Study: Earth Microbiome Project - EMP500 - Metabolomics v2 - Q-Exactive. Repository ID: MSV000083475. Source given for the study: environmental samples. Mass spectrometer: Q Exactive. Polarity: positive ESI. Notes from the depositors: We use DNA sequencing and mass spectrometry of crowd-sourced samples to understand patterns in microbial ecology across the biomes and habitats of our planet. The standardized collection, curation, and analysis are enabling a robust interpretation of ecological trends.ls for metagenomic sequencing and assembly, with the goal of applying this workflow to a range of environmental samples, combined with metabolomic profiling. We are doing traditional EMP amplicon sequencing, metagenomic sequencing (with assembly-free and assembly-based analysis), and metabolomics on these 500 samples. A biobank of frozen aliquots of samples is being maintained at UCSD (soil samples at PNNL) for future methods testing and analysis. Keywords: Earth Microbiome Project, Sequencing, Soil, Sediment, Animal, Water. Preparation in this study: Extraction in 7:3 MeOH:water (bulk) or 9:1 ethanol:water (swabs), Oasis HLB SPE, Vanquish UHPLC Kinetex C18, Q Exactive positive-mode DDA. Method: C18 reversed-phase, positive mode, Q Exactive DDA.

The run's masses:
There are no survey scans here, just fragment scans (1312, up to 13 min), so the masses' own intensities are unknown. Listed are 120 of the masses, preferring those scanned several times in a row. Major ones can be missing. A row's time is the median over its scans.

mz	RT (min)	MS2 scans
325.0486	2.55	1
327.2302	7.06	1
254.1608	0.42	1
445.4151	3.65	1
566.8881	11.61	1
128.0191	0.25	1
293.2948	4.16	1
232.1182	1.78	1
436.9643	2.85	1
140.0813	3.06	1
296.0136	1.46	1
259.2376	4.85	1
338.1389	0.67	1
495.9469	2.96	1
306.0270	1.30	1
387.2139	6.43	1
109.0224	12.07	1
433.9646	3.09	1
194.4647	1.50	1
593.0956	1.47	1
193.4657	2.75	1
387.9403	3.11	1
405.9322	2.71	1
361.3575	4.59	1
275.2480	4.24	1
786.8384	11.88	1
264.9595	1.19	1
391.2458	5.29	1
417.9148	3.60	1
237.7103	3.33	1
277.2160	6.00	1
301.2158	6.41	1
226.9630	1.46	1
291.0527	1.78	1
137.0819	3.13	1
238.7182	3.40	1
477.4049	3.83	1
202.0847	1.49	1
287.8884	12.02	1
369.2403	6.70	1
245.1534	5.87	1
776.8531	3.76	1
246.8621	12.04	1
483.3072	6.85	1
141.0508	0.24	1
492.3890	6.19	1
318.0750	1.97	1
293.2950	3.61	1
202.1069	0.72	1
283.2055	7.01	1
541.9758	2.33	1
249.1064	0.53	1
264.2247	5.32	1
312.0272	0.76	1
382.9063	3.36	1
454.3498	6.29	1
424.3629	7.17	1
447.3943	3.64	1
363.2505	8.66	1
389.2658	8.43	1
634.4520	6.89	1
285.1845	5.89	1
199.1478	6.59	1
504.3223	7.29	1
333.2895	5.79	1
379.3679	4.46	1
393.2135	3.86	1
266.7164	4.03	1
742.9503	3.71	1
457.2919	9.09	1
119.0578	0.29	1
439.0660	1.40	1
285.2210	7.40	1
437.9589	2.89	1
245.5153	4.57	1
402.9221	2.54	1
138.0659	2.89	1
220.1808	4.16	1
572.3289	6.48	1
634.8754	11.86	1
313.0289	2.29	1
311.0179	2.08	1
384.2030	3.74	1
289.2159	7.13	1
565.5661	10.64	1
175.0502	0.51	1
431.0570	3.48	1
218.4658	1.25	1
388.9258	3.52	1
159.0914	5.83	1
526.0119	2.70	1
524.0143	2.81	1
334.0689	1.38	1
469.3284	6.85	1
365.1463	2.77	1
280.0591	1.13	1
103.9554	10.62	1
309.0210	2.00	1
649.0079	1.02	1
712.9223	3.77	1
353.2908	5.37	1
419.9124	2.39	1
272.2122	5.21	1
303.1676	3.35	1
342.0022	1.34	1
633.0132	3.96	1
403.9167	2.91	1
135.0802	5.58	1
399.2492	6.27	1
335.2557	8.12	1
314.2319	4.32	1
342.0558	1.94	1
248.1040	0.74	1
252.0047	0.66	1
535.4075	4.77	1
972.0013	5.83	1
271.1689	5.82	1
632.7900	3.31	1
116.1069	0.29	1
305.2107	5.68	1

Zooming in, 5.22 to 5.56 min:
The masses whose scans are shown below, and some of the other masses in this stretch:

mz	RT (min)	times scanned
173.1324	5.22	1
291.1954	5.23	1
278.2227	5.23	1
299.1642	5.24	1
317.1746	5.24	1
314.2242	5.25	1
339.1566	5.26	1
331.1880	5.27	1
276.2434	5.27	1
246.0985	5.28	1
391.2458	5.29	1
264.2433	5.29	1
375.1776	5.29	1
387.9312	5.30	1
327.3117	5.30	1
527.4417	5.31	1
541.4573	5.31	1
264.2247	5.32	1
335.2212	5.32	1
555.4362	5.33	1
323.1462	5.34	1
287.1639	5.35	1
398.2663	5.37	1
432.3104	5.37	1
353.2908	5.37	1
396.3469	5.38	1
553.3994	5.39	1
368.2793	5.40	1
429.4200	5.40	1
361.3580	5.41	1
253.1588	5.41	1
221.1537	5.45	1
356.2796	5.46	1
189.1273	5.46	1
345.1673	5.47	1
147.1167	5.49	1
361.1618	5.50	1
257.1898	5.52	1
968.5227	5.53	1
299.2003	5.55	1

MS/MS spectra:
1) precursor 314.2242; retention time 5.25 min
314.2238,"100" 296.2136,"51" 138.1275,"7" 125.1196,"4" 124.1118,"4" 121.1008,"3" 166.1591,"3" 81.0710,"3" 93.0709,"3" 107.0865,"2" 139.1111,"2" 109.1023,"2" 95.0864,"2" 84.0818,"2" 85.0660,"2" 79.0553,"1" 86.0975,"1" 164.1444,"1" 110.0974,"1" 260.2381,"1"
Losses from the precursor: H2O to 296.2136. Small ions: 166.1591 C11H20N+, 138.1275 C9H16N+, 124.1118 C8H14N+, 121.1008 C9H13+. Formula candidates: C17H33NO2P+, score 0.20. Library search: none.

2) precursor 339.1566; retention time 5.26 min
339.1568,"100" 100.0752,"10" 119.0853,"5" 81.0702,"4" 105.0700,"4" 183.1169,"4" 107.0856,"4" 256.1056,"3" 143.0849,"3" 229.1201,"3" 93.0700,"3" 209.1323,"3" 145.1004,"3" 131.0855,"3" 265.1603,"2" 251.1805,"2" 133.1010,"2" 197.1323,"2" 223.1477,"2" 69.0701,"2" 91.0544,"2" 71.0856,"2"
Ion formula probably C19H24NaO4+. Confidence 0.52.
Assigned peaks:
m/z 69.0701 C5H9+
m/z 71.0856 C5H11+
m/z 81.0702 C6H9+
m/z 91.0544 C7H7+
m/z 93.0700 C7H9+
m/z 105.0700 C8H9+
m/z 107.0856 C8H11+
m/z 119.0853 C9H11+
m/z 131.0855 C10H11+
m/z 133.1010 C10H13+
m/z 143.0849 C11H11+
m/z 145.1004 C11H13+
m/z 183.1169 C14H15+
m/z 197.1323 C15H17+
m/z 209.1323 C16H17+
m/z 223.1477 C17H19+
m/z 229.1201 C13H18NaO2+
m/z 339.1568 C19H24NaO4+ precursor

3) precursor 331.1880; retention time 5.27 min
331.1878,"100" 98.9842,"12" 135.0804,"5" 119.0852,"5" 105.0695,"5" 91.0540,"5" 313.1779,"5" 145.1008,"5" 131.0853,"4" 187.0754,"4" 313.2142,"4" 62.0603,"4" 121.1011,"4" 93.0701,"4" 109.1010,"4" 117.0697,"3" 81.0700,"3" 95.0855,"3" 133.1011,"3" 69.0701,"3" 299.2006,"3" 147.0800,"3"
Ion formula probably C18H28NaO4+. Confidence 0.61.
Assigned peaks:
m/z 69.0701 C5H9+
m/z 81.0700 C6H9+
m/z 91.0540 C7H7+
m/z 93.0701 C7H9+
m/z 95.0855 C7H11+
m/z 105.0695 C8H9+
m/z 109.1010 C8H13+
m/z 117.0697 C9H9+
m/z 119.0852 C9H11+
m/z 121.1011 C9H13+
m/z 131.0853 C10H11+
m/z 133.1011 C10H13+
m/z 135.0804 C9H11O+
m/z 145.1008 C11H13+
m/z 147.0800 C10H11O+
m/z 313.1779 C18H26NaO3+
m/z 331.1878 C18H28NaO4+ precursor

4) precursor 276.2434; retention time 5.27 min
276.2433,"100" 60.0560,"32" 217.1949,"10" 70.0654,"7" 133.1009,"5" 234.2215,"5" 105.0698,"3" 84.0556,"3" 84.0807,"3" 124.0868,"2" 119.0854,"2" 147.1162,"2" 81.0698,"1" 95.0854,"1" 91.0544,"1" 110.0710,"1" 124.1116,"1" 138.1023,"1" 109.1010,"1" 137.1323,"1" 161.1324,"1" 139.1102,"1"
Ion C17H30N3+, likely [M+H]+ of C17H29N3; structure open. Confidence 0.92.
Assigned peaks:
m/z 70.0654 C4H8N+
m/z 81.0698 C6H9+
m/z 84.0556 C3H6N3+
m/z 84.0807 C5H10N+
m/z 95.0854 C7H11+
m/z 105.0698 C8H9+
m/z 119.0854 C9H11+
m/z 124.0868 C6H10N3+
m/z 133.1009 C10H13+
m/z 147.1162 C11H15+
m/z 217.1949 C16H25+
m/z 234.2215 C16H28N+
m/z 276.2433 C17H30N3+ precursor
Ranked candidates for C17H29N3 [M+H]+:
CCCCCC=C1C(C)CC2CCC3NC(N)=NC1C23: 35%
CCCCC1C2=C3C(CCC3NC(N)=N2)CC1CCC: 9%
not listed: 56%

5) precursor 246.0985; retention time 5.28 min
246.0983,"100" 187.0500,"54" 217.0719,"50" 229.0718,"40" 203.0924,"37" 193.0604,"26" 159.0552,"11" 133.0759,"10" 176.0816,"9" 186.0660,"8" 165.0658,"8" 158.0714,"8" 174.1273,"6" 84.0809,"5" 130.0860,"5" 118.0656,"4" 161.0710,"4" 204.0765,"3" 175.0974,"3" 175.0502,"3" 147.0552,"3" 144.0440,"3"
[M+H]+ of C11H11N5O2; best candidate, uncertain: N=C1NC(=O)C(=C2CCNC(=O)c3[nH]ccc32)N1. Confidence 0.59.
Assigned peaks:
m/z 118.0656 C8H8N+
m/z 133.0759 C8H9N2+
m/z 144.0440 C9H6NO+
m/z 147.0552 C8H7N2O+
m/z 158.0714 C9H8N3+
m/z 159.0552 C9H7N2O+
m/z 161.0710 C9H9N2O+
m/z 165.0658 C8H9N2O2+
m/z 175.0502 C9H7N2O2+
m/z 175.0974 C9H11N4+
m/z 176.0816 C9H10N3O+
m/z 186.0660 C10H8N3O+
m/z 187.0500 C10H7N2O2+
m/z 203.0924 C10H11N4O+
m/z 204.0765 C10H10N3O2+
m/z 217.0719 C10H9N4O2+
m/z 229.0718 C11H9N4O2+
m/z 246.0983 C11H12N5O2+ precursor
Ranked candidates for C11H11N5O2 [M+H]+:
N=C1NC(=O)C(=C2CCNC(=O)c3[nH]ccc32)N1: 59%
NC1=NC(=C2CNC(=O)c3[nH]ccc3C2)C(=O)N1: 6%
not listed: 35%

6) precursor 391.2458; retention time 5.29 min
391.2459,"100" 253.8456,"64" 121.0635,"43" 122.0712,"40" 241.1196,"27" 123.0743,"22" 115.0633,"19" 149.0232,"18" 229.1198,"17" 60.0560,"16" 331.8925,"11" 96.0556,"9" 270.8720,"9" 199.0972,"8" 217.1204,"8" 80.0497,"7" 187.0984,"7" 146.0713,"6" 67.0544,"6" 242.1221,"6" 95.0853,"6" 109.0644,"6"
Ion formula probably C21H36NaO5+. This scan alone may not settle the call.

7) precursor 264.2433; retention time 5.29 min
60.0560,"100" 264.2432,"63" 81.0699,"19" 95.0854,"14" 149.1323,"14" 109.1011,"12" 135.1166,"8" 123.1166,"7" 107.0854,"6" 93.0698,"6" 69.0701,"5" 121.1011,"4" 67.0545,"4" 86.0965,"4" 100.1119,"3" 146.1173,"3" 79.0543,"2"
[M+H]+ of C16H29N3; best candidate, uncertain: 2-[(2E,6E)-3,7,11-trimethyldodeca-2,6,10-trienyl]guanidine, CC(C)=CCCC(C)=CCCC(C)=CCN=C(N)N. Confidence 0.64.
Assigned peaks:
m/z 67.0545 C5H7+
m/z 69.0701 C5H9+
m/z 81.0699 C6H9+
m/z 93.0698 C7H9+
m/z 95.0854 C7H11+
m/z 107.0854 C8H11+
m/z 109.1011 C8H13+
m/z 121.1011 C9H13+
m/z 123.1166 C9H15+
m/z 135.1166 C10H15+
m/z 149.1323 C11H17+
m/z 264.2432 C16H30N3+ precursor
Ranked candidates for C16H29N3 [M+H]+:
2-[(2E,6E)-3,7,11-trimethyldodeca-2,6,10-trienyl]guanidine, CC(C)=CCCC(C)=CCCC(C)=CCN=C(N)N: 64%
not listed: 36%

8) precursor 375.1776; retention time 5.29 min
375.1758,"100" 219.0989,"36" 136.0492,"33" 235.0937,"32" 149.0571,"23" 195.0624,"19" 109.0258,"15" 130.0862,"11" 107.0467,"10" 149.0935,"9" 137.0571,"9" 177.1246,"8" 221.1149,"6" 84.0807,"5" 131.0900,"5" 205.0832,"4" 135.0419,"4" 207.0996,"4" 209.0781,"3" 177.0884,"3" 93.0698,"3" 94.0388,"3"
Small ions: 130.0862 C6H12NO2+, 93.0698 C7H9+, 84.0807 C5H10N+. No formula scored well. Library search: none.

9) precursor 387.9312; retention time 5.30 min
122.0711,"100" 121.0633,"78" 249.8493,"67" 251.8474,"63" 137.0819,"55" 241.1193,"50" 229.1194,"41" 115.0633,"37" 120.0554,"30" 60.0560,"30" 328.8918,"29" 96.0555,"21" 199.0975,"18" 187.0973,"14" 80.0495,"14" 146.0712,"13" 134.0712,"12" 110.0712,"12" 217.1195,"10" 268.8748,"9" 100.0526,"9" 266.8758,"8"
Small ions: 146.0712 C8H8N3+, 137.0819 C6H9N4+, 134.0712 C7H8N3+, 122.0711 C6H8N3+, 120.0554 C6H6N3+, 110.0712 C5H8N3+, 96.0555 C4H6N3+, 80.0495 C5H6N+. No formula scored well. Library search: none.

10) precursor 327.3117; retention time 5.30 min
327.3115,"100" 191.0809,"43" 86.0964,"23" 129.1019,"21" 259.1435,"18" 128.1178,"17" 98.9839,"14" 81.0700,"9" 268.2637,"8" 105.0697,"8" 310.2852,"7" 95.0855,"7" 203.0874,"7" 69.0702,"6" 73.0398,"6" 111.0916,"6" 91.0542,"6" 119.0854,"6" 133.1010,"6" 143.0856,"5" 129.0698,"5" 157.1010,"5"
Losses from the precursor: NH3 to 310.2852. Small ions: 129.1019 C6H13N2O+, 128.1178 C6H14N3+, 119.0854 C9H11+, 111.0916 C6H11N2+, 105.0697 C8H9+, 95.0855 C7H11+, 91.0542 C7H7+, 86.0964 C5H12N+, 81.0700 C6H9+, 73.0398 C2H5N2O+, 69.0702 C5H9+. No formula scored well. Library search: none.

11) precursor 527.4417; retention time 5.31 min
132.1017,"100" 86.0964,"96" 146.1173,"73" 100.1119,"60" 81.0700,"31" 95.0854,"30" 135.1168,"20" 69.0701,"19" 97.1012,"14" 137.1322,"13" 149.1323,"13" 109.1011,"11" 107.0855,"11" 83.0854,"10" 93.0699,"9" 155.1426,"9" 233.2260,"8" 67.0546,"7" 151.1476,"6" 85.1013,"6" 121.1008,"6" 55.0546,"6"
Best formula C30H58N2O5 as [M+H]+; not identified further.
Assigned peaks:
m/z 55.0546 C4H7+
m/z 67.0546 C5H7+
m/z 69.0701 C5H9+
m/z 81.0700 C6H9+
m/z 83.0854 C6H11+
m/z 85.1013 C6H13+
m/z 86.0964 C5H12N+
m/z 93.0699 C7H9+
m/z 95.0854 C7H11+
m/z 97.1012 C7H13+
m/z 100.1119 C6H14N+
m/z 107.0855 C8H11+
m/z 109.1011 C8H13+
m/z 121.1008 C9H13+
m/z 132.1017 C6H14NO2+
m/z 135.1168 C10H15+
m/z 137.1322 C10H17+
m/z 146.1173 C7H16NO2+
m/z 149.1323 C11H17+
m/z 151.1476 C11H19+
m/z 155.1426 C10H19O+
m/z 233.2260 C17H29+

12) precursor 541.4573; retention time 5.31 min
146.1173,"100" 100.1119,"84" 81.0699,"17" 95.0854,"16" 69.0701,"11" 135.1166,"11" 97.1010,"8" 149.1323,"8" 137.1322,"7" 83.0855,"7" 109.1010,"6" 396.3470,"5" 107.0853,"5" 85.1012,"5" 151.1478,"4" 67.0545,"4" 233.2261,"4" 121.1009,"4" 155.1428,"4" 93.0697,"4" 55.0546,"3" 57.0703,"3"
Level 4: C31H60N2O5 | [M+H]+.
Assigned peaks:
m/z 67.0545 C5H7+
m/z 69.0701 C5H9+
m/z 81.0699 C6H9+
m/z 83.0855 C6H11+
m/z 85.1012 C6H13+
m/z 93.0697 C7H9+
m/z 95.0854 C7H11+
m/z 97.1010 C7H13+
m/z 100.1119 C6H14N+
m/z 107.0853 C8H11+
m/z 109.1010 C8H13+
m/z 121.1009 C9H13+
m/z 135.1166 C10H15+
m/z 137.1322 C10H17+
m/z 146.1173 C7H16NO2+
m/z 149.1323 C11H17+
m/z 151.1478 C11H19+
m/z 155.1428 C10H19O+
m/z 233.2261 C17H29+
m/z 396.3470 C24H46NO3+

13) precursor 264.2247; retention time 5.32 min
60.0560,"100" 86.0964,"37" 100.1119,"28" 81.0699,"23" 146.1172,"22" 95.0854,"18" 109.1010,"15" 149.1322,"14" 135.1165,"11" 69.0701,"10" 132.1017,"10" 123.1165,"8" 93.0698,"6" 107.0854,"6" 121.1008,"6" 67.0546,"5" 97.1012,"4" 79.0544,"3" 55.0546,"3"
No formula scored well. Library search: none.

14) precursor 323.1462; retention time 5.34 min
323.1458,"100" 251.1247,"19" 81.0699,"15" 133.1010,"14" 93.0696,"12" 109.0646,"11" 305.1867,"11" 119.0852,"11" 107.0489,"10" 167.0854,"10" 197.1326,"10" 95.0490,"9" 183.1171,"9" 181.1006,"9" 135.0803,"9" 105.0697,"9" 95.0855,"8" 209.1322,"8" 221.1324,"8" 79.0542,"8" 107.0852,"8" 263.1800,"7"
Ion formula probably C15H24NaO6+. This scan alone may not settle the call. Confidence 0.76.
Assigned peaks:
m/z 79.0542 C6H7+
m/z 81.0699 C6H9+
m/z 93.0696 C7H9+
m/z 95.0490 C6H7O+
m/z 95.0855 C7H11+
m/z 105.0697 C8H9+
m/z 107.0489 C7H7O+
m/z 107.0852 C8H11+
m/z 109.0646 C7H9O+
m/z 119.0852 C9H11+
m/z 133.1010 C10H13+
m/z 135.0803 C9H11O+
m/z 167.0854 C13H11+
m/z 181.1006 C14H13+
m/z 183.1171 C14H15+
m/z 251.1247 C12H20NaO4+
m/z 323.1458 C15H24NaO6+ precursor

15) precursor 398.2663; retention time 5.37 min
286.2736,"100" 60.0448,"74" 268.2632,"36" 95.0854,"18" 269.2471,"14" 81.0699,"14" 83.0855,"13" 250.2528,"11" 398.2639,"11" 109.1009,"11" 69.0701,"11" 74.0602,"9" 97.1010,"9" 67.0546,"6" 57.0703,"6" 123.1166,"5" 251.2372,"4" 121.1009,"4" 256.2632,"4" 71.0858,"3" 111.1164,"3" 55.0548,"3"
Formula candidates: C18H41NO6P+, score 0.70. The first would be C18H40NO6P as [M+H]+. Assuming C18H41NO6P+: assigned product ions: 286.2736 C17H36NO2+, 269.2471 C17H33O2+, 268.2632 C17H34NO+, 251.2372 C17H31O+, 250.2528 C17H32N+, 123.1166 C9H15+, 109.1009 C8H13+, 97.1010 C7H13+, 95.0854 C7H11+, 83.0855 C6H11+, 81.0699 C6H9+, 74.0602 C3H8NO+, 69.0701 C5H9+, 67.0546 C5H7+, 60.0448 C2H6NO+, 57.0703 C4H9+. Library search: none.

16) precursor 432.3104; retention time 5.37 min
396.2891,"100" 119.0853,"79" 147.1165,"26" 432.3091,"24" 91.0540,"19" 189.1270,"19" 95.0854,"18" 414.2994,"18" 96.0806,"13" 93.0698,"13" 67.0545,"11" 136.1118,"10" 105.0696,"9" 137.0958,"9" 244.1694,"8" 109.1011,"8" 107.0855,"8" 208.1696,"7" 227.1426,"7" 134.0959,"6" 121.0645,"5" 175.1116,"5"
Composition C26H42NO4+; not identified further. Confidence 1.00.
Assigned peaks:
m/z 67.0545 C5H7+
m/z 91.0540 C7H7+
m/z 93.0698 C7H9+
m/z 95.0854 C7H11+
m/z 96.0806 C6H10N+
m/z 105.0696 C8H9+
m/z 107.0855 C8H11+
m/z 109.1011 C8H13+
m/z 119.0853 C9H11+
m/z 121.0645 C8H9O+
m/z 134.0959 C9H12N+
m/z 136.1118 C9H14N+
m/z 137.0958 C9H13O+
m/z 147.1165 C11H15+
m/z 175.1116 C12H15O+
m/z 189.1270 C13H17O+
m/z 208.1696 C13H22NO+
m/z 227.1426 C16H19O+
m/z 244.1694 C16H22NO+
m/z 396.2891 C26H38NO2+
m/z 414.2994 C26H40NO3+
m/z 432.3091 C26H42NO4+ precursor

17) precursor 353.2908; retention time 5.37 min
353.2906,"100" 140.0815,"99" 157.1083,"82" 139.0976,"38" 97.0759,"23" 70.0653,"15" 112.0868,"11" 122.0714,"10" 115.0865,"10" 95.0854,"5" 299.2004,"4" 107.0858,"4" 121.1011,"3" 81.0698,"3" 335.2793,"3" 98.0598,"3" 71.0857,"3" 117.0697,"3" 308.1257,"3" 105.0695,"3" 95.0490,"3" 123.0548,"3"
Ion formula probably C19H37N4O2+. Confidence 0.81.
Assigned peaks:
m/z 70.0653 C4H8N+
m/z 95.0854 C7H11+
m/z 97.0759 C5H9N2+
m/z 112.0868 C5H10N3+
m/z 115.0865 C5H11N2O+
m/z 122.0714 C6H8N3+
m/z 139.0976 C6H11N4+
m/z 140.0815 C6H10N3O+
m/z 157.1083 C6H13N4O+
m/z 353.2906 C19H37N4O2+ precursor

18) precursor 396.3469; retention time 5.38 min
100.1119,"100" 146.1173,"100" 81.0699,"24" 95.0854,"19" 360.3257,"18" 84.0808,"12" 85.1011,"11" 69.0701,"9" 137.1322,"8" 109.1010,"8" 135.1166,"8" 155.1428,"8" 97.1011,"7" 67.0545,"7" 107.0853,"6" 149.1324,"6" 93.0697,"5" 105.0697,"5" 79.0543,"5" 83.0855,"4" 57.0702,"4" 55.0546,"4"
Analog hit: FA 17:1 amide of leucine | [M+H]+ | delta +14.0157 | +CH2. Likely C24H45NO3, observed as [M+H]+. Suggests one more CH2 (methylated form or homolog). The scaffold is a hypothesis.
Assigned peaks:
m/z 55.0546 C4H7+
m/z 57.0702 C4H9+
m/z 67.0545 C5H7+
m/z 69.0701 C5H9+
m/z 79.0543 C6H7+
m/z 81.0699 C6H9+
m/z 83.0855 C6H11+
m/z 85.1011 C6H13+
m/z 93.0697 C7H9+
m/z 95.0854 C7H11+
m/z 97.1011 C7H13+
m/z 100.1119 C6H14N+
m/z 107.0853 C8H11+
m/z 109.1010 C8H13+
m/z 135.1166 C10H15+
m/z 137.1322 C10H17+
m/z 146.1173 C7H16NO2+
m/z 149.1324 C11H17+
m/z 155.1428 C10H19O+

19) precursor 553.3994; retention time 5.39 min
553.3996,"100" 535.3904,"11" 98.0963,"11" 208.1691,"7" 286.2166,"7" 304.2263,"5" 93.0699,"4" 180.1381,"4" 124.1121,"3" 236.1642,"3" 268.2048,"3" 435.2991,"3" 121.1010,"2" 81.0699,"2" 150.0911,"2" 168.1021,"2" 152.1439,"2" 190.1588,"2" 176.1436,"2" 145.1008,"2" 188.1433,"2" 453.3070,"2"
Composition C34H53N2O4+; not identified further. Confidence 0.91.
Assigned peaks:
m/z 81.0699 C6H9+
m/z 93.0699 C7H9+
m/z 98.0963 C6H12N+
m/z 121.1010 C9H13+
m/z 124.1121 C8H14N+
m/z 145.1008 C11H13+
m/z 150.0911 C9H12NO+
m/z 152.1439 C10H18N+
m/z 168.1021 C9H14NO2+
m/z 176.1436 C12H18N+
m/z 180.1381 C11H18NO+
m/z 188.1433 C13H18N+
m/z 190.1588 C13H20N+
m/z 208.1691 C13H22NO+
m/z 236.1642 C14H22NO2+
m/z 268.2048 C19H26N+
m/z 286.2166 C19H28NO+
m/z 304.2263 C19H30NO2+
m/z 435.2991 C28H39N2O2+
m/z 553.3996 C34H53N2O4+ precursor

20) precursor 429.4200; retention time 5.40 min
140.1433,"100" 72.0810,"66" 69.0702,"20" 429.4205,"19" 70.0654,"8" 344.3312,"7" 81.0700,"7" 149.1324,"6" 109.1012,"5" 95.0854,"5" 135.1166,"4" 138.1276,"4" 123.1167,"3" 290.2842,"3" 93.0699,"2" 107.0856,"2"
Composition C29H53N2+; not identified further. Confidence 0.98.
Assigned peaks:
m/z 69.0702 C5H9+
m/z 70.0654 C4H8N+
m/z 72.0810 C4H10N+
m/z 81.0700 C6H9+
m/z 95.0854 C7H11+
m/z 109.1012 C8H13+
m/z 140.1433 C9H18N+
m/z 149.1324 C11H17+
m/z 344.3312 C24H42N+
m/z 429.4205 C29H53N2+ precursor

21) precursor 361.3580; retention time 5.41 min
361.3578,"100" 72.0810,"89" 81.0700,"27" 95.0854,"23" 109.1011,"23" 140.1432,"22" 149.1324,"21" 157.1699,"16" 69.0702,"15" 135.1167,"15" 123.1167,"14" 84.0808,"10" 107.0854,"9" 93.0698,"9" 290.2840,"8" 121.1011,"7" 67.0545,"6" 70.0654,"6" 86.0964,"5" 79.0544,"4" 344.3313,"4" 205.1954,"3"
Ion C24H45N2+, likely [M+H]+ of C24H44N2; structure open. Confidence 0.90.
Assigned peaks:
m/z 67.0545 C5H7+
m/z 69.0702 C5H9+
m/z 70.0654 C4H8N+
m/z 72.0810 C4H10N+
m/z 79.0544 C6H7+
m/z 81.0700 C6H9+
m/z 84.0808 C5H10N+
m/z 86.0964 C5H12N+
m/z 93.0698 C7H9+
m/z 95.0854 C7H11+
m/z 107.0854 C8H11+
m/z 109.1011 C8H13+
m/z 121.1011 C9H13+
m/z 123.1167 C9H15+
m/z 135.1167 C10H15+
m/z 140.1432 C9H18N+
m/z 149.1324 C11H17+
m/z 157.1699 C9H21N2+
m/z 290.2840 C20H36N+
m/z 344.3313 C24H42N+
m/z 361.3578 C24H45N2+ precursor

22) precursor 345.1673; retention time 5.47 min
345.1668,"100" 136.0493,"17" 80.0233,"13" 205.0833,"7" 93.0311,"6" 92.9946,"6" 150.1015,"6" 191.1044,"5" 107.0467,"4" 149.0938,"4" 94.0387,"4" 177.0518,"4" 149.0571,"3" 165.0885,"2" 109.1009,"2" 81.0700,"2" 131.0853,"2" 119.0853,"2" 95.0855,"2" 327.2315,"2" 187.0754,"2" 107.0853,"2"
Ion C18H26NaO5+, likely [M+Na]+ of C18H26O5; structure open. Confidence 0.81.
Assigned peaks:
m/z 81.0700 C6H9+
m/z 92.9946 C3H2NaO2+
m/z 93.0311 C4H6NaO+
m/z 95.0855 C7H11+
m/z 107.0467 C5H8NaO+
m/z 107.0853 C8H11+
m/z 109.1009 C8H13+
m/z 119.0853 C9H11+
m/z 131.0853 C10H11+
m/z 149.0571 C7H10NaO2+
m/z 149.0938 C8H14NaO+
m/z 165.0885 C8H14NaO2+
m/z 177.0518 C8H10NaO3+
m/z 187.0754 C12H11O2+
m/z 191.1044 C10H16NaO2+
m/z 205.0833 C10H14NaO3+
m/z 345.1668 C18H26NaO5+ precursor

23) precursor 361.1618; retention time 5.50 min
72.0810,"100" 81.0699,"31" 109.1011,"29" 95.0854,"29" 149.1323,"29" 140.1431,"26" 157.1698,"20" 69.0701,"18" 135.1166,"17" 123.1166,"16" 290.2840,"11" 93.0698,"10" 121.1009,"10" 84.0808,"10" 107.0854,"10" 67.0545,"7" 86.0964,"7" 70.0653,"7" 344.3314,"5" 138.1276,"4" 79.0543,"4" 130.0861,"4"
Small ions: 157.1698 C9H21N2+, 149.1323 C11H17+, 140.1431 C9H18N+, 135.1166 C10H15+, 123.1166 C9H15+, 121.1009 C9H13+, 109.1011 C8H13+, 107.0854 C8H11+, 95.0854 C7H11+, 93.0698 C7H9+, 86.0964 C5H12N+, 84.0808 C5H10N+, 81.0699 C6H9+, 72.0810 C4H10N+, 70.0653 C4H8N+, 69.0701 C5H9+, 67.0545 C5H7+. Formula candidates: C16H21N6O4+, score 0.17. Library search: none.

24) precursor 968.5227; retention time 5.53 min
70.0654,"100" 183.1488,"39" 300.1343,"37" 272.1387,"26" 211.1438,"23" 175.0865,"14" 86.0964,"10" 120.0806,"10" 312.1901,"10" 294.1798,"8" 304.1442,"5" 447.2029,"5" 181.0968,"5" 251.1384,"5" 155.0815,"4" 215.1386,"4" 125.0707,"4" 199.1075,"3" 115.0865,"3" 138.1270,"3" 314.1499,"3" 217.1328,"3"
Small ions: 120.0806 C8H10N+, 86.0964 C5H12N+, 70.0654 C4H8N+. No formula scored well. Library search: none.

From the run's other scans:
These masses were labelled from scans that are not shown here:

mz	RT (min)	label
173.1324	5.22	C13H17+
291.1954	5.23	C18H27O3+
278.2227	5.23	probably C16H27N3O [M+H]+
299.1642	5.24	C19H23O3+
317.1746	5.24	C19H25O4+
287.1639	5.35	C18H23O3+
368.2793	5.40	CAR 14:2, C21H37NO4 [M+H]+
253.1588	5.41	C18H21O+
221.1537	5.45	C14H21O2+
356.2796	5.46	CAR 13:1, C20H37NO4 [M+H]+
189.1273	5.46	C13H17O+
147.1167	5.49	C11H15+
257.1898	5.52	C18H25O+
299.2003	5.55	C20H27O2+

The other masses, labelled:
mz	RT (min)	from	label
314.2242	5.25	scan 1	unknown
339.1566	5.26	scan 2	tentatively C19H24NaO4+
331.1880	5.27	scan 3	tentatively C18H28NaO4+
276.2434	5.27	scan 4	probably C17H29N3 [M+H]+
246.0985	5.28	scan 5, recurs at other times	tentatively N=C1NC(=O)C(=C2CCNC(=O)c3[nH]ccc32)N1, C11H11N5O2 [M+H]+ (perhaps background, or a peak's tail)
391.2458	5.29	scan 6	tentatively C21H36NaO5+
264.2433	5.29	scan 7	tentatively 2-[(2E,6E)-3,7,11-trimethyldodeca-2,6,10-trienyl]guanidine, C16H29N3 [M+H]+
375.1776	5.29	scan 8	unknown
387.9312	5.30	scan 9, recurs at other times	unknown (perhaps background, or a peak's tail)
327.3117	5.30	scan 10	unknown
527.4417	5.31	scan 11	probably C30H58N2O5 [M+H]+
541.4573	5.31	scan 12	probably C31H60N2O5 [M+H]+
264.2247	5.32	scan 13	unknown
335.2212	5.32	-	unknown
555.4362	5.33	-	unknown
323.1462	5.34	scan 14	tentatively C15H24NaO6+
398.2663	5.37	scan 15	unknown
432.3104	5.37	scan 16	C26H42NO4+
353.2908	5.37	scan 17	tentatively C19H37N4O2+
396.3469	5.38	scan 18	probably C24H45NO3 [M+H]+
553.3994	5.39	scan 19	C34H53N2O4+
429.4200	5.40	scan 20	C29H53N2+
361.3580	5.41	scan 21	probably C24H44N2 [M+H]+
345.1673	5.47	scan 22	probably C18H26O5 [M+Na]+
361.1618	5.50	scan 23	unknown
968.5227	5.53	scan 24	unknown